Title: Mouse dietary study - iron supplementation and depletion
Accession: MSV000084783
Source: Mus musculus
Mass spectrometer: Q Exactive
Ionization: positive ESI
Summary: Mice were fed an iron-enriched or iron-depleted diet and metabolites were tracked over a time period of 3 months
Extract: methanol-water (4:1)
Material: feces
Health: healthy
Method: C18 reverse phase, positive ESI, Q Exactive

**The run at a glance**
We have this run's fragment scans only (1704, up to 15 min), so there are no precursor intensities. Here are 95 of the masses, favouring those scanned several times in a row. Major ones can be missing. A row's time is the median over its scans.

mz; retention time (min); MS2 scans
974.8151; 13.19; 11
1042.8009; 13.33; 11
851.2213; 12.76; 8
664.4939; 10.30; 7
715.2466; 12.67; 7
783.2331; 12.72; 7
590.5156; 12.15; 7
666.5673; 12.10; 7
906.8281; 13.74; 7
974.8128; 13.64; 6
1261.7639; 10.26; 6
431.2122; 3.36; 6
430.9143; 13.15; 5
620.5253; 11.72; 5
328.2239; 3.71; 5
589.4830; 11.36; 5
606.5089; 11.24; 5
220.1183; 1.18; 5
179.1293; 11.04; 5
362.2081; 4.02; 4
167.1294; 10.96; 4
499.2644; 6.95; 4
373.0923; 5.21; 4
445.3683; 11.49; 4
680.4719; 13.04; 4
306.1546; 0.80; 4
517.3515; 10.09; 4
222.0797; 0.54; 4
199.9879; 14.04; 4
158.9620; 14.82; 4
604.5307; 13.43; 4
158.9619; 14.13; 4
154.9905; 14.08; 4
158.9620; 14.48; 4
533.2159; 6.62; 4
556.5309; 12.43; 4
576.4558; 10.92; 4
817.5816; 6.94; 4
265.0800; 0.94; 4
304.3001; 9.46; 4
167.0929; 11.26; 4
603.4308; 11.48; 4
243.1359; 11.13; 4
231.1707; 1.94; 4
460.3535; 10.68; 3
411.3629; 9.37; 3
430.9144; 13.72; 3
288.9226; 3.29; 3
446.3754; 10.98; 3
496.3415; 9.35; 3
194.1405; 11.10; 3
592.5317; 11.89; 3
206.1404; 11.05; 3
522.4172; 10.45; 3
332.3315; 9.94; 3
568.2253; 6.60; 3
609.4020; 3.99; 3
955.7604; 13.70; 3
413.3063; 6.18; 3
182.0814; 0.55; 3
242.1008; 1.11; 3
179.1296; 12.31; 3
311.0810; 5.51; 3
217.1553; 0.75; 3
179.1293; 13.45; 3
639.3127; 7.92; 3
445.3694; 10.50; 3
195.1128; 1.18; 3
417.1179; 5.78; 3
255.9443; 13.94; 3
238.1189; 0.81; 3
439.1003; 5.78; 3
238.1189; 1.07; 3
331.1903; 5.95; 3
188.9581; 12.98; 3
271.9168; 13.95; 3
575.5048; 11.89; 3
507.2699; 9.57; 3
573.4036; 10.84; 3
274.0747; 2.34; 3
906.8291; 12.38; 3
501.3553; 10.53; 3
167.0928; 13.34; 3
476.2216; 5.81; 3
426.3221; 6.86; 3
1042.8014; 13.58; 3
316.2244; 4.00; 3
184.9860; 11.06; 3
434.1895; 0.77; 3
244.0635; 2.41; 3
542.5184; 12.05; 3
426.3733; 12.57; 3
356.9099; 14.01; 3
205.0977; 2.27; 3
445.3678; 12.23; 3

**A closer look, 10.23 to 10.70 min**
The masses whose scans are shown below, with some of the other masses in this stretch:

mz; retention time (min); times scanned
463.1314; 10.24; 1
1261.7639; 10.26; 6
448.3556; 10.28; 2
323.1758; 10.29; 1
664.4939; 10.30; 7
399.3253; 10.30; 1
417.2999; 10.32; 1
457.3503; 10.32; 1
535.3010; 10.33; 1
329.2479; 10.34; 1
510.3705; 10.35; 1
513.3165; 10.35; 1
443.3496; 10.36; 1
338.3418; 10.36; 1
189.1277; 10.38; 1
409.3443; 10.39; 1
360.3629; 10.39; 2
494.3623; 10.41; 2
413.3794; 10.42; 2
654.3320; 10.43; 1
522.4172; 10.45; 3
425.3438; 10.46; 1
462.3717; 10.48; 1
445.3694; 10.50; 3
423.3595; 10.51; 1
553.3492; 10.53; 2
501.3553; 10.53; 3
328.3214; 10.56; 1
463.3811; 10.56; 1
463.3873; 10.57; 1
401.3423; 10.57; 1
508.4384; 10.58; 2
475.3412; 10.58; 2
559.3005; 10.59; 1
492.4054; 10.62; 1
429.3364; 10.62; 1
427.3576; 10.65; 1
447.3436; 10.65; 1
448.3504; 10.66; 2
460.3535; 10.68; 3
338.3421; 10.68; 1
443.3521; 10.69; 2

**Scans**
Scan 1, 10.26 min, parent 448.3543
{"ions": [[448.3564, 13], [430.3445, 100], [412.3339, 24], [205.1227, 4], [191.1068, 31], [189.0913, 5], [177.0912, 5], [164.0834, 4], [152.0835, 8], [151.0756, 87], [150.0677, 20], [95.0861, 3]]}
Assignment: Formula C26H45N3O3 ([M+H]+), rings plus double bonds: 6. No structure assigned.
Assigned peaks:
  m/z 150.0677 C9H10O2+•
  m/z 151.0756 C9H11O2+
  m/z 177.0912 C11H13O2+
  m/z 189.0913 C12H13O2+
  m/z 191.1068 C12H15O2+
  m/z 412.3339 C26H42N3O+ loss of 2 H2O
  m/z 430.3445 C26H44N3O2+ loss of H2O
  m/z 448.3564 C26H46N3O3+ precursor

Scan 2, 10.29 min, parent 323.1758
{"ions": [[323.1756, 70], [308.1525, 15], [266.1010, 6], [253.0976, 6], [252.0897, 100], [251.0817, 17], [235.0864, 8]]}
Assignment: Tentatively 1-(methylamino)-4-(pentylamino)anthracene-9,10-dione, CCCCCNc1ccc(NC)c2c1C(=O)c1ccccc1C2=O or a related isomer (C20H22N2O2, [M+H]+). Class: Anthracenes.
Assigned peaks:
  m/z 235.0864 C15H11N2O+ loss of C5H12O
  m/z 251.0817 C15H11N2O2+ loss of C5H12
  m/z 252.0897 C15H12N2O2+•
  m/z 253.0976 C15H13N2O2+ loss of C5H10
  m/z 308.1525 C19H20N2O2+•
  m/z 323.1756 C20H23N2O2+ precursor
Possible structures for C20H22N2O2 [M+H]+ (probability):
  1-(methylamino)-4-(pentylamino)anthracene-9,10-dione, CCCCCNc1ccc(NC)c2c1C(=O)c1ccccc1C2=O, p=13%
  not listed, p=87%

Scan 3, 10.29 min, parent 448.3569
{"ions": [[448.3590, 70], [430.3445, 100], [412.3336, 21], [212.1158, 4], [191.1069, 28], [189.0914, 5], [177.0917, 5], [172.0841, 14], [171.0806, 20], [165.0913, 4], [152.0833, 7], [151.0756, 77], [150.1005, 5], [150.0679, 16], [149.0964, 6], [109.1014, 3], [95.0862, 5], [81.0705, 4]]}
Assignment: Small ions: 149.0964 C10H13O+, 95.0862 C7H11+. No formula scored well. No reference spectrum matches.

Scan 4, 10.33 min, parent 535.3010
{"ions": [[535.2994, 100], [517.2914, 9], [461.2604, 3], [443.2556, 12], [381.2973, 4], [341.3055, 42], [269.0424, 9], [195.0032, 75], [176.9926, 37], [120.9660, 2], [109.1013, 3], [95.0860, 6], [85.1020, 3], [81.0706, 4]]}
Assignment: Lipid LPG 18:0 (C24H49O9P, [M+Na]+); chains and positions are not fixed.
Assigned peaks:
  m/z 81.0706 C6H9+
  m/z 85.1020 C6H13+
  m/z 95.0860 C7H11+
  m/z 109.1013 C8H13+
  m/z 176.9926 C3H7NaO5P+
  m/z 195.0032 C3H9NaO6P+
  m/z 341.3055 C21H41O3+
  m/z 381.2973 C21H42NaO4+
  m/z 517.2914 C24H47NaO8P+ loss of H2O
  m/z 535.2994 C24H49NaO9P+ precursor

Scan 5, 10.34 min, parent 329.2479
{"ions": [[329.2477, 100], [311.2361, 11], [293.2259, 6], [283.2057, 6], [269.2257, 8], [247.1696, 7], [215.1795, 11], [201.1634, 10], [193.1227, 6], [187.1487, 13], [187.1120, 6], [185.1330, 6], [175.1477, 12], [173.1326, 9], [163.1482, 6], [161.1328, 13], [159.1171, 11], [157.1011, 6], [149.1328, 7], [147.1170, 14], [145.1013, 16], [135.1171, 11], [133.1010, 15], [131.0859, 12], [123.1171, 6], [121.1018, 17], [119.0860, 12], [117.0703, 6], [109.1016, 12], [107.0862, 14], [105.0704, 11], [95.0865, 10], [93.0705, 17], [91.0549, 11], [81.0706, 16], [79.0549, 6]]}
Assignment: The ion is C22H33O2+.
Assigned peaks:
  m/z 79.0549 C6H7+
  m/z 81.0706 C6H9+
  m/z 91.0549 C7H7+
  m/z 93.0705 C7H9+
  m/z 95.0865 C7H11+
  m/z 105.0704 C8H9+
  m/z 107.0862 C8H11+
  m/z 109.1016 C8H13+
  m/z 117.0703 C9H9+
  m/z 119.0860 C9H11+
  m/z 121.1018 C9H13+
  m/z 123.1171 C9H15+
  m/z 131.0859 C10H11+
  m/z 133.1010 C10H13+
  m/z 135.1171 C10H15+
  m/z 145.1013 C11H13+
  m/z 147.1170 C11H15+
  m/z 149.1328 C11H17+
  m/z 157.1011 C12H13+
  m/z 159.1171 C12H15+
  m/z 161.1328 C12H17+
  m/z 163.1482 C12H19+
  m/z 173.1326 C13H17+
  m/z 175.1477 C13H19+
  m/z 185.1330 C14H17+
  m/z 187.1120 C13H15O+
  m/z 187.1487 C14H19+
  m/z 193.1227 C12H17O2+
  m/z 201.1634 C15H21+
  m/z 215.1795 C16H23+
  m/z 247.1696 C16H23O2+ loss of C6H10
  m/z 283.2057 C20H27O+ loss of C2H6O
  m/z 293.2259 C22H29+ loss of 2 H2O
  m/z 329.2477 C22H33O2+ precursor

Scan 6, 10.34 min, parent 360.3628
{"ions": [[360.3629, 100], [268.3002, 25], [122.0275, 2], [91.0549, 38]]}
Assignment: [M]+ of C25H46N: Cetalkonium, CCCCCCCCCCCCCCCC[N+](C)(C)Cc1ccccc1, or an isomer much like it. Class: Benzene and substituted derivatives.
Assigned peaks:
  m/z 91.0549 C7H7+
  m/z 268.3002 C18H38N+ loss of C7H8
  m/z 360.3629 C25H46N+ precursor

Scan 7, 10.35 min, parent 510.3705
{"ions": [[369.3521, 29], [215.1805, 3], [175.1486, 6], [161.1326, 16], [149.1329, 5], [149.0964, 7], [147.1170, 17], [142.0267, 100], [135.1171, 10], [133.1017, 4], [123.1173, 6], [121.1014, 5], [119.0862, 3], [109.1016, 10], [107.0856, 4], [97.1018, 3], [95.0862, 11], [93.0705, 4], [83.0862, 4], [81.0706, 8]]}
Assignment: Level 2: C29H52NO4P | [M+H]+ | NCCOP(=O)(O)OC1CCC2(C)C(=CCC3C2CCC2(C)C(C(C)CCCC(C)C)CCC32)C1.
Assigned peaks:
  m/z 81.0706 C6H9+
  m/z 83.0862 C6H11+
  m/z 93.0705 C7H9+
  m/z 95.0862 C7H11+
  m/z 97.1018 C7H13+
  m/z 107.0856 C8H11+
  m/z 109.1016 C8H13+
  m/z 119.0862 C9H11+
  m/z 121.1014 C9H13+
  m/z 123.1173 C9H15+
  m/z 133.1017 C10H13+
  m/z 135.1171 C10H15+
  m/z 142.0267 C2H9NO4P+
  m/z 147.1170 C11H15+
  m/z 149.1329 C11H17+
  m/z 161.1326 C12H17+
  m/z 175.1486 C13H19+
  m/z 215.1805 C16H23+
  m/z 369.3521 C27H45+ (piece *C1CCC2(C)C(=CCC3C2CCC2(C)C(C(C)CCCC(C)C)CCC32)C1)

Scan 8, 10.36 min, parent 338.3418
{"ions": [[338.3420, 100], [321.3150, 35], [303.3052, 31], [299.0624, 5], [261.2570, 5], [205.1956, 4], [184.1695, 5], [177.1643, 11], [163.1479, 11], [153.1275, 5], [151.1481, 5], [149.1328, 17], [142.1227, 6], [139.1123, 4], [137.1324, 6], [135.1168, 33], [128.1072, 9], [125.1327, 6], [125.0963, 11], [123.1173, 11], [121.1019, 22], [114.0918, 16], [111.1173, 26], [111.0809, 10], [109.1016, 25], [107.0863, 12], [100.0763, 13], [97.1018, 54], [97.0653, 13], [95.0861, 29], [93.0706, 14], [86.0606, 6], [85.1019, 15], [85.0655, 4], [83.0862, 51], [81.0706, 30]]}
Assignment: Likely formula C22H43NO ([M+H]+, ion C22H44NO+). Class: Fatty Acyls.
Assigned peaks:
  m/z 81.0706 C6H9+
  m/z 83.0862 C6H11+
  m/z 85.0655 C5H9O+
  m/z 85.1019 C6H13+
  m/z 86.0606 C4H8NO+
  m/z 93.0706 C7H9+
  m/z 95.0861 C7H11+
  m/z 97.0653 C6H9O+
  m/z 97.1018 C7H13+
  m/z 100.0763 C5H10NO+
  m/z 107.0863 C8H11+
  m/z 109.1016 C8H13+
  m/z 111.0809 C7H11O+
  m/z 111.1173 C8H15+
  m/z 114.0918 C6H12NO+
  m/z 121.1019 C9H13+
  m/z 123.1173 C9H15+
  m/z 125.0963 C8H13O+
  m/z 125.1327 C9H17+
  m/z 128.1072 C7H14NO+
  m/z 135.1168 C10H15+
  m/z 137.1324 C10H17+
  m/z 139.1123 C9H15O+
  m/z 142.1227 C8H16NO+
  m/z 149.1328 C11H17+
  m/z 151.1481 C11H19+
  m/z 153.1275 C10H17O+
  m/z 163.1479 C12H19+
  m/z 177.1643 C13H21+
  m/z 184.1695 C11H22NO+
  m/z 261.2570 C19H33+
  m/z 303.3052 C22H39+ loss of H2O + NH3
  m/z 321.3150 C22H41O+ loss of NH3
  m/z 338.3420 C22H44NO+ precursor

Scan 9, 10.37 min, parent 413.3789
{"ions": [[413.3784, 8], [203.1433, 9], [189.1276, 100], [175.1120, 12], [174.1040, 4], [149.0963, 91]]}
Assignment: The ion is C29H49O+. Class: Prenol lipids.
Assigned peaks:
  m/z 149.0963 C10H13O+
  m/z 175.1120 C12H15O+
  m/z 189.1276 C13H17O+
  m/z 203.1433 C14H19O+
  m/z 413.3784 C29H49O+ precursor

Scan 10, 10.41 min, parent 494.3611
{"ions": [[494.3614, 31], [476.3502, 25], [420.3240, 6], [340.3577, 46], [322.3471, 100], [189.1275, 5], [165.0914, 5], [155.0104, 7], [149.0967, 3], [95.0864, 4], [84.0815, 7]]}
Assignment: [M+H]+ of C25H52NO6P. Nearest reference: LPE O-20:1; the fit is partial.
Assigned peaks:
  m/z 84.0815 C5H10N+
  m/z 155.0104 C3H8O5P+
  m/z 322.3471 C22H44N+
  m/z 340.3577 C22H46NO+
  m/z 494.3614 C25H53NO6P+ precursor

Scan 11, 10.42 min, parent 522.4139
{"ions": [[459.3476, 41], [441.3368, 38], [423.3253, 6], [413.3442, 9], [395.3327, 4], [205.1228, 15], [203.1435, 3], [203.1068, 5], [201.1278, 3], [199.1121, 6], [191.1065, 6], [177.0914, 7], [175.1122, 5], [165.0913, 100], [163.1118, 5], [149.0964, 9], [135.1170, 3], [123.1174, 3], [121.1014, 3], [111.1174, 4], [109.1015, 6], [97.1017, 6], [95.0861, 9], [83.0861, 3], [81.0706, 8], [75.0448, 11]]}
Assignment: Likely formula C31H52O5 ([M+NH4]+, ion C31H56NO5+). Class: Prenol lipids.
Assigned peaks:
  m/z 75.0448 C3H7O2+
  m/z 81.0706 C6H9+
  m/z 95.0861 C7H11+
  m/z 97.1017 C7H13+
  m/z 109.1015 C8H13+
  m/z 111.1174 C8H15+
  m/z 149.0964 C10H13O+
  m/z 163.1118 C11H15O+
  m/z 165.0913 C10H13O2+
  m/z 175.1122 C12H15O+
  m/z 177.0914 C11H13O2+
  m/z 191.1065 C12H15O2+
  m/z 199.1121 C14H15O+
  m/z 203.1068 C13H15O2+
  m/z 205.1228 C13H17O2+
  m/z 395.3327 C28H43O+
  m/z 413.3442 C28H45O2+
  m/z 423.3253 C29H43O2+
  m/z 441.3368 C29H45O3+
  m/z 459.3476 C29H47O4+

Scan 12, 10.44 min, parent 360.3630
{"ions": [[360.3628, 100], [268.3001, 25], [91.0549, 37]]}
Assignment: Tentatively Cetalkonium, CCCCCCCCCCCCCCCC[N+](C)(C)Cc1ccccc1 or a related isomer (C25H46N, [M]+). Class: Benzene and substituted derivatives.
Assigned peaks:
  m/z 91.0549 C7H7+
  m/z 268.3001 C18H38N+ loss of C7H8
  m/z 360.3628 C25H46N+ precursor

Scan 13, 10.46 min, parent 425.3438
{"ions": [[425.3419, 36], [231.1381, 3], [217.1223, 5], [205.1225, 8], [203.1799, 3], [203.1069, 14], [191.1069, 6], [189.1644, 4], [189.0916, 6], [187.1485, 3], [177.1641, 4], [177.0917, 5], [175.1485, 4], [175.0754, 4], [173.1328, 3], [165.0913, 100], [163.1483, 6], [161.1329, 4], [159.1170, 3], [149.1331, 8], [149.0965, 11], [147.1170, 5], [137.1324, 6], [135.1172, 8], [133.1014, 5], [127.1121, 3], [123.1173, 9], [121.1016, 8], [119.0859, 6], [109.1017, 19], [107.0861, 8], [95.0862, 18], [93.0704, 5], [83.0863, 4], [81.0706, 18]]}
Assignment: Tentatively alpha-Tocotrienol, CC(C)=CCCC(C)=CCCC(C)=CCCC1(C)CCc2c(C)c(O)c(C)c(C)c2O1 or a related isomer (C29H44O2, [M+H]+). Class: Prenol lipids.
Assigned peaks:
  m/z 81.0706 C6H9+
  m/z 83.0863 C6H11+
  m/z 93.0704 C7H9+
  m/z 95.0862 C7H11+
  m/z 107.0861 C8H11+
  m/z 109.1017 C8H13+
  m/z 119.0859 C9H11+
  m/z 121.1016 C9H13+
  m/z 123.1173 C9H15+
  m/z 133.1014 C10H13+
  m/z 135.1172 C10H15+
  m/z 137.1324 C10H17+
  m/z 147.1170 C11H15+
  m/z 149.0965 C10H13O+
  m/z 149.1331 C11H17+
  m/z 161.1329 C12H17+
  m/z 163.1483 C12H19+
  m/z 165.0913 C10H13O2+
  m/z 177.0917 C11H13O2+
  m/z 189.0916 C12H13O2+
  m/z 191.1069 C12H15O2+
  m/z 203.1069 C13H15O2+
  m/z 205.1225 C13H17O2+
  m/z 217.1223 C14H17O2+
  m/z 425.3419 C29H45O2+ precursor
Possible structures for C29H44O2 [M+H]+ (probability):
  alpha-Tocotrienol, CC(C)=CCCC(C)=CCCC(C)=CCCC1(C)CCc2c(C)c(O)c(C)c(C)c2O1, p=38%
  C=CC(=C(C)CCC=C(C)CCCC(C)C)C1(C)CCc2c(C)c(O)c(C)c(C)c2O1, p=3%
  not listed, p=59%

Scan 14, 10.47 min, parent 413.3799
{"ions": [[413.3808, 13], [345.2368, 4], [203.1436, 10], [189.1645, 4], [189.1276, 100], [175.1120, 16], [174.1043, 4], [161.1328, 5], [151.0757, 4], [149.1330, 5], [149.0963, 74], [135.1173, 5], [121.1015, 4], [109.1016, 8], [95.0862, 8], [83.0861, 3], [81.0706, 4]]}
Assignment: [M+H-H2O]+ of C29H50O2; probably alpha-Tocopherol, Cc1c(C)c2c(c(C)c1O)CCC(C)(CCCC(C)CCCC(C)CCCC(C)C)O2 or a near isomer.
Assigned peaks:
  m/z 81.0706 C6H9+
  m/z 95.0862 C7H11+
  m/z 109.1016 C8H13+
  m/z 121.1015 C9H13+
  m/z 135.1173 C10H15+
  m/z 149.0963 C10H13O+
  m/z 149.1330 C11H17+
  m/z 161.1328 C12H17+
  m/z 175.1120 C12H15O+
  m/z 189.1276 C13H17O+
  m/z 203.1436 C14H19O+
  m/z 413.3808 C29H49O+ precursor

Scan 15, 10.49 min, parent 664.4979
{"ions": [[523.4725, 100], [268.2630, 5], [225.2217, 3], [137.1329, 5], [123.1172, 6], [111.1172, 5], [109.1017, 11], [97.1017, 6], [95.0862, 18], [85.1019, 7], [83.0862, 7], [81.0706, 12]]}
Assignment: Small ions: 137.1329 C10H17+, 123.1172 C9H15+, 109.1017 C8H13+, 97.1017 C7H13+, 95.0862 C7H11+, 85.1019 C6H13+, 83.0862 C6H11+, 81.0706 C6H9+. Formula candidates: C35H70NO10+ 0.27. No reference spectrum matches.

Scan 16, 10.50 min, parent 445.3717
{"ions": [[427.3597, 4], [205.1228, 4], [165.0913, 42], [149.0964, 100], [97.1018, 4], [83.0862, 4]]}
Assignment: Formula candidates: C26H53O3S+ 0.62. Top candidate: [M+H]+ of C26H52O3S. If C26H53O3S+: assigned product ions: 149.0964 C10H13O+, 83.0862 C6H11+. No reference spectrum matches.

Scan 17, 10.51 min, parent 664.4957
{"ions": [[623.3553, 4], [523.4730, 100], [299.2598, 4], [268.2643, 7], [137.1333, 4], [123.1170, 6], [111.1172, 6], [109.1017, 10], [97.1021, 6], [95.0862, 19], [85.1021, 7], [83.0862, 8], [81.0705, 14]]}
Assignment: Level 3: PE 30:0 | C35H70NO8P | [M+H]+. Only the total of carbons and double bonds is known.
Assigned peaks:
  m/z 81.0705 C6H9+
  m/z 83.0862 C6H11+
  m/z 85.1021 C6H13+
  m/z 95.0862 C7H11+
  m/z 97.1021 C7H13+
  m/z 109.1017 C8H13+
  m/z 111.1172 C8H15+
  m/z 123.1170 C9H15+
  m/z 137.1333 C10H17+
  m/z 268.2643 C17H34NO+
  m/z 523.4730 C33H63O4+

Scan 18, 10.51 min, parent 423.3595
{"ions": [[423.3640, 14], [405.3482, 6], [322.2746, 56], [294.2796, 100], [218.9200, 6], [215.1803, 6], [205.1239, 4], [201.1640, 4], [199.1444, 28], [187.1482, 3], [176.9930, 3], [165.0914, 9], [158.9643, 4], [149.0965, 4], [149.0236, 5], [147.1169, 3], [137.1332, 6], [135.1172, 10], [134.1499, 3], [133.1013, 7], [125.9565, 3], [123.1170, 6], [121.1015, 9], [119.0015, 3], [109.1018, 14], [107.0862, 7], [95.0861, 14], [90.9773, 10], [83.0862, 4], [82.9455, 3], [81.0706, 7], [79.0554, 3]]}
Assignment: Ion formula probably C25H47N2O3+.
Assigned peaks:
  m/z 81.0706 C6H9+
  m/z 95.0861 C7H11+
  m/z 107.0862 C8H11+
  m/z 109.1018 C8H13+
  m/z 121.1015 C9H13+
  m/z 123.1170 C9H15+
  m/z 133.1013 C10H13+
  m/z 135.1172 C10H15+
  m/z 137.1332 C10H17+
  m/z 149.0236 C8H5O3+
  m/z 149.0965 C10H13O+
  m/z 165.0914 C10H13O2+
  m/z 199.1444 C10H19N2O2+
  m/z 201.1640 C15H21+
  m/z 215.1803 C16H23+
  m/z 294.2796 C19H36NO+
  m/z 322.2746 C20H36NO2+
  m/z 405.3482 C25H45N2O2+ loss of H2O
  m/z 423.3640 C25H47N2O3+ precursor

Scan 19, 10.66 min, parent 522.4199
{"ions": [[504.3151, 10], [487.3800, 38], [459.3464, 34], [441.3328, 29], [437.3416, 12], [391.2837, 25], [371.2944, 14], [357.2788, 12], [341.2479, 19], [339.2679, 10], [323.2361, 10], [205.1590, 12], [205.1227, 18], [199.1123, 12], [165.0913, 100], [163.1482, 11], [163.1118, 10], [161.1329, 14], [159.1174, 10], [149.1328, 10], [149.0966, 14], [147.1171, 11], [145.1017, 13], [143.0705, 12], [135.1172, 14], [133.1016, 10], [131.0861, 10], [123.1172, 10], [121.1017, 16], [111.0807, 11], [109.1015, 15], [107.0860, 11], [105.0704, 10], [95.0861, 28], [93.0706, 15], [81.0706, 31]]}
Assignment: Small ions: 163.1482 C12H19+, 161.1329 C12H17+, 159.1174 C12H15+, 149.1328 C11H17+, 149.0966 C10H13O+, 147.1171 C11H15+, 145.1017 C11H13+, 143.0705 C7H11O3+, 135.1172 C10H15+, 133.1016 C10H13+, 131.0861 C10H11+, 123.1172 C9H15+, 121.1017 C9H13+, 111.0807 C7H11O+, 109.1015 C8H13+, 107.0860 C8H11+, 105.0704 C8H9+, 95.0861 C7H11+, 93.0706 C7H9+, 81.0706 C6H9+. No formula scored well. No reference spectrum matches.

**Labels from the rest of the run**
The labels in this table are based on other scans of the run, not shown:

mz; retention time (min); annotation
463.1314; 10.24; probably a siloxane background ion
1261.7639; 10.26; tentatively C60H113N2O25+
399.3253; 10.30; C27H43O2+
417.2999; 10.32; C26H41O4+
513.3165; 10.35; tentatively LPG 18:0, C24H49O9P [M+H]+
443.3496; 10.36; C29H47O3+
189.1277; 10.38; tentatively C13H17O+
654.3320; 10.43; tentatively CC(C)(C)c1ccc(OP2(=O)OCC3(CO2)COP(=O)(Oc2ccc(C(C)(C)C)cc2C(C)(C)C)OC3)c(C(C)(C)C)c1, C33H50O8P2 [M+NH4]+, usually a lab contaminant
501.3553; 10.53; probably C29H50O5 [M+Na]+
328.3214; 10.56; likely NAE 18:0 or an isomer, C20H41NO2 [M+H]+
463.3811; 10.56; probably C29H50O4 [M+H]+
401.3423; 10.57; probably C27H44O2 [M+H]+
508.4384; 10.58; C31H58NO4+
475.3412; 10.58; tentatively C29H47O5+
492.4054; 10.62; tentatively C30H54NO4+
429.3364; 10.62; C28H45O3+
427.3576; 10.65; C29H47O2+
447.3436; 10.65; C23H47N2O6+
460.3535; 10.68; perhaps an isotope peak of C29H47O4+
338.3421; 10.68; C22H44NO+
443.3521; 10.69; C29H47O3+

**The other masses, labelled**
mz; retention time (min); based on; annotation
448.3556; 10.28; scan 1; probably C26H45N3O3 [M+H]+
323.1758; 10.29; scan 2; tentatively 1-(methylamino)-4-(pentylamino)anthracene-9,10-dione or an isomer, C20H22N2O2 [M+H]+
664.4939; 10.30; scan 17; PE 30:0, C35H70NO8P [M+H]+
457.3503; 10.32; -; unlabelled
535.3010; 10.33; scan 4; LPG 18:0, C24H49O9P [M+Na]+
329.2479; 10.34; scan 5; C22H33O2+
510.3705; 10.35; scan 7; putatively CC(C)CCCC(C)C1CCC2C3CC=C4CC(OP(=O)(O)OCCN)CCC4(C)C3CCC12C, C29H52NO4P [M+H]+
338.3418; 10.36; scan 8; probably C22H43NO [M+H]+
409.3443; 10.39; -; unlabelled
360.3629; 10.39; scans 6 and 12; Cetalkonium or an isomer, C25H46N [M]+, usually a lab contaminant
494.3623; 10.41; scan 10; tentatively LPE O-20:1 or an isomer, C25H52NO6P [M+H]+
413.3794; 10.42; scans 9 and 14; likely alpha-Tocopherol or an isomer, C29H50O2 [M+H-H2O]+
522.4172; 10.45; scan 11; probably C31H52O5 [M+NH4]+
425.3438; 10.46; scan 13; tentatively alpha-Tocotrienol or an isomer, C29H44O2 [M+H]+
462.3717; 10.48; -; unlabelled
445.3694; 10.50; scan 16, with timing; probably [M+H-H2O]+ of the molecule that gives 463.3811 (C29H50O4)
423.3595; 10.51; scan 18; tentatively C25H47N2O3+
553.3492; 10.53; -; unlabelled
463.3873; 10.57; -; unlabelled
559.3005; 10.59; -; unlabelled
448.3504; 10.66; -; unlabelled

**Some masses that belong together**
- At 10.56 min, 2 masses probably come from one molecule, C29H50O4: 463.3811 [M+H]+ and 445.3694 [M+H-H2O]+.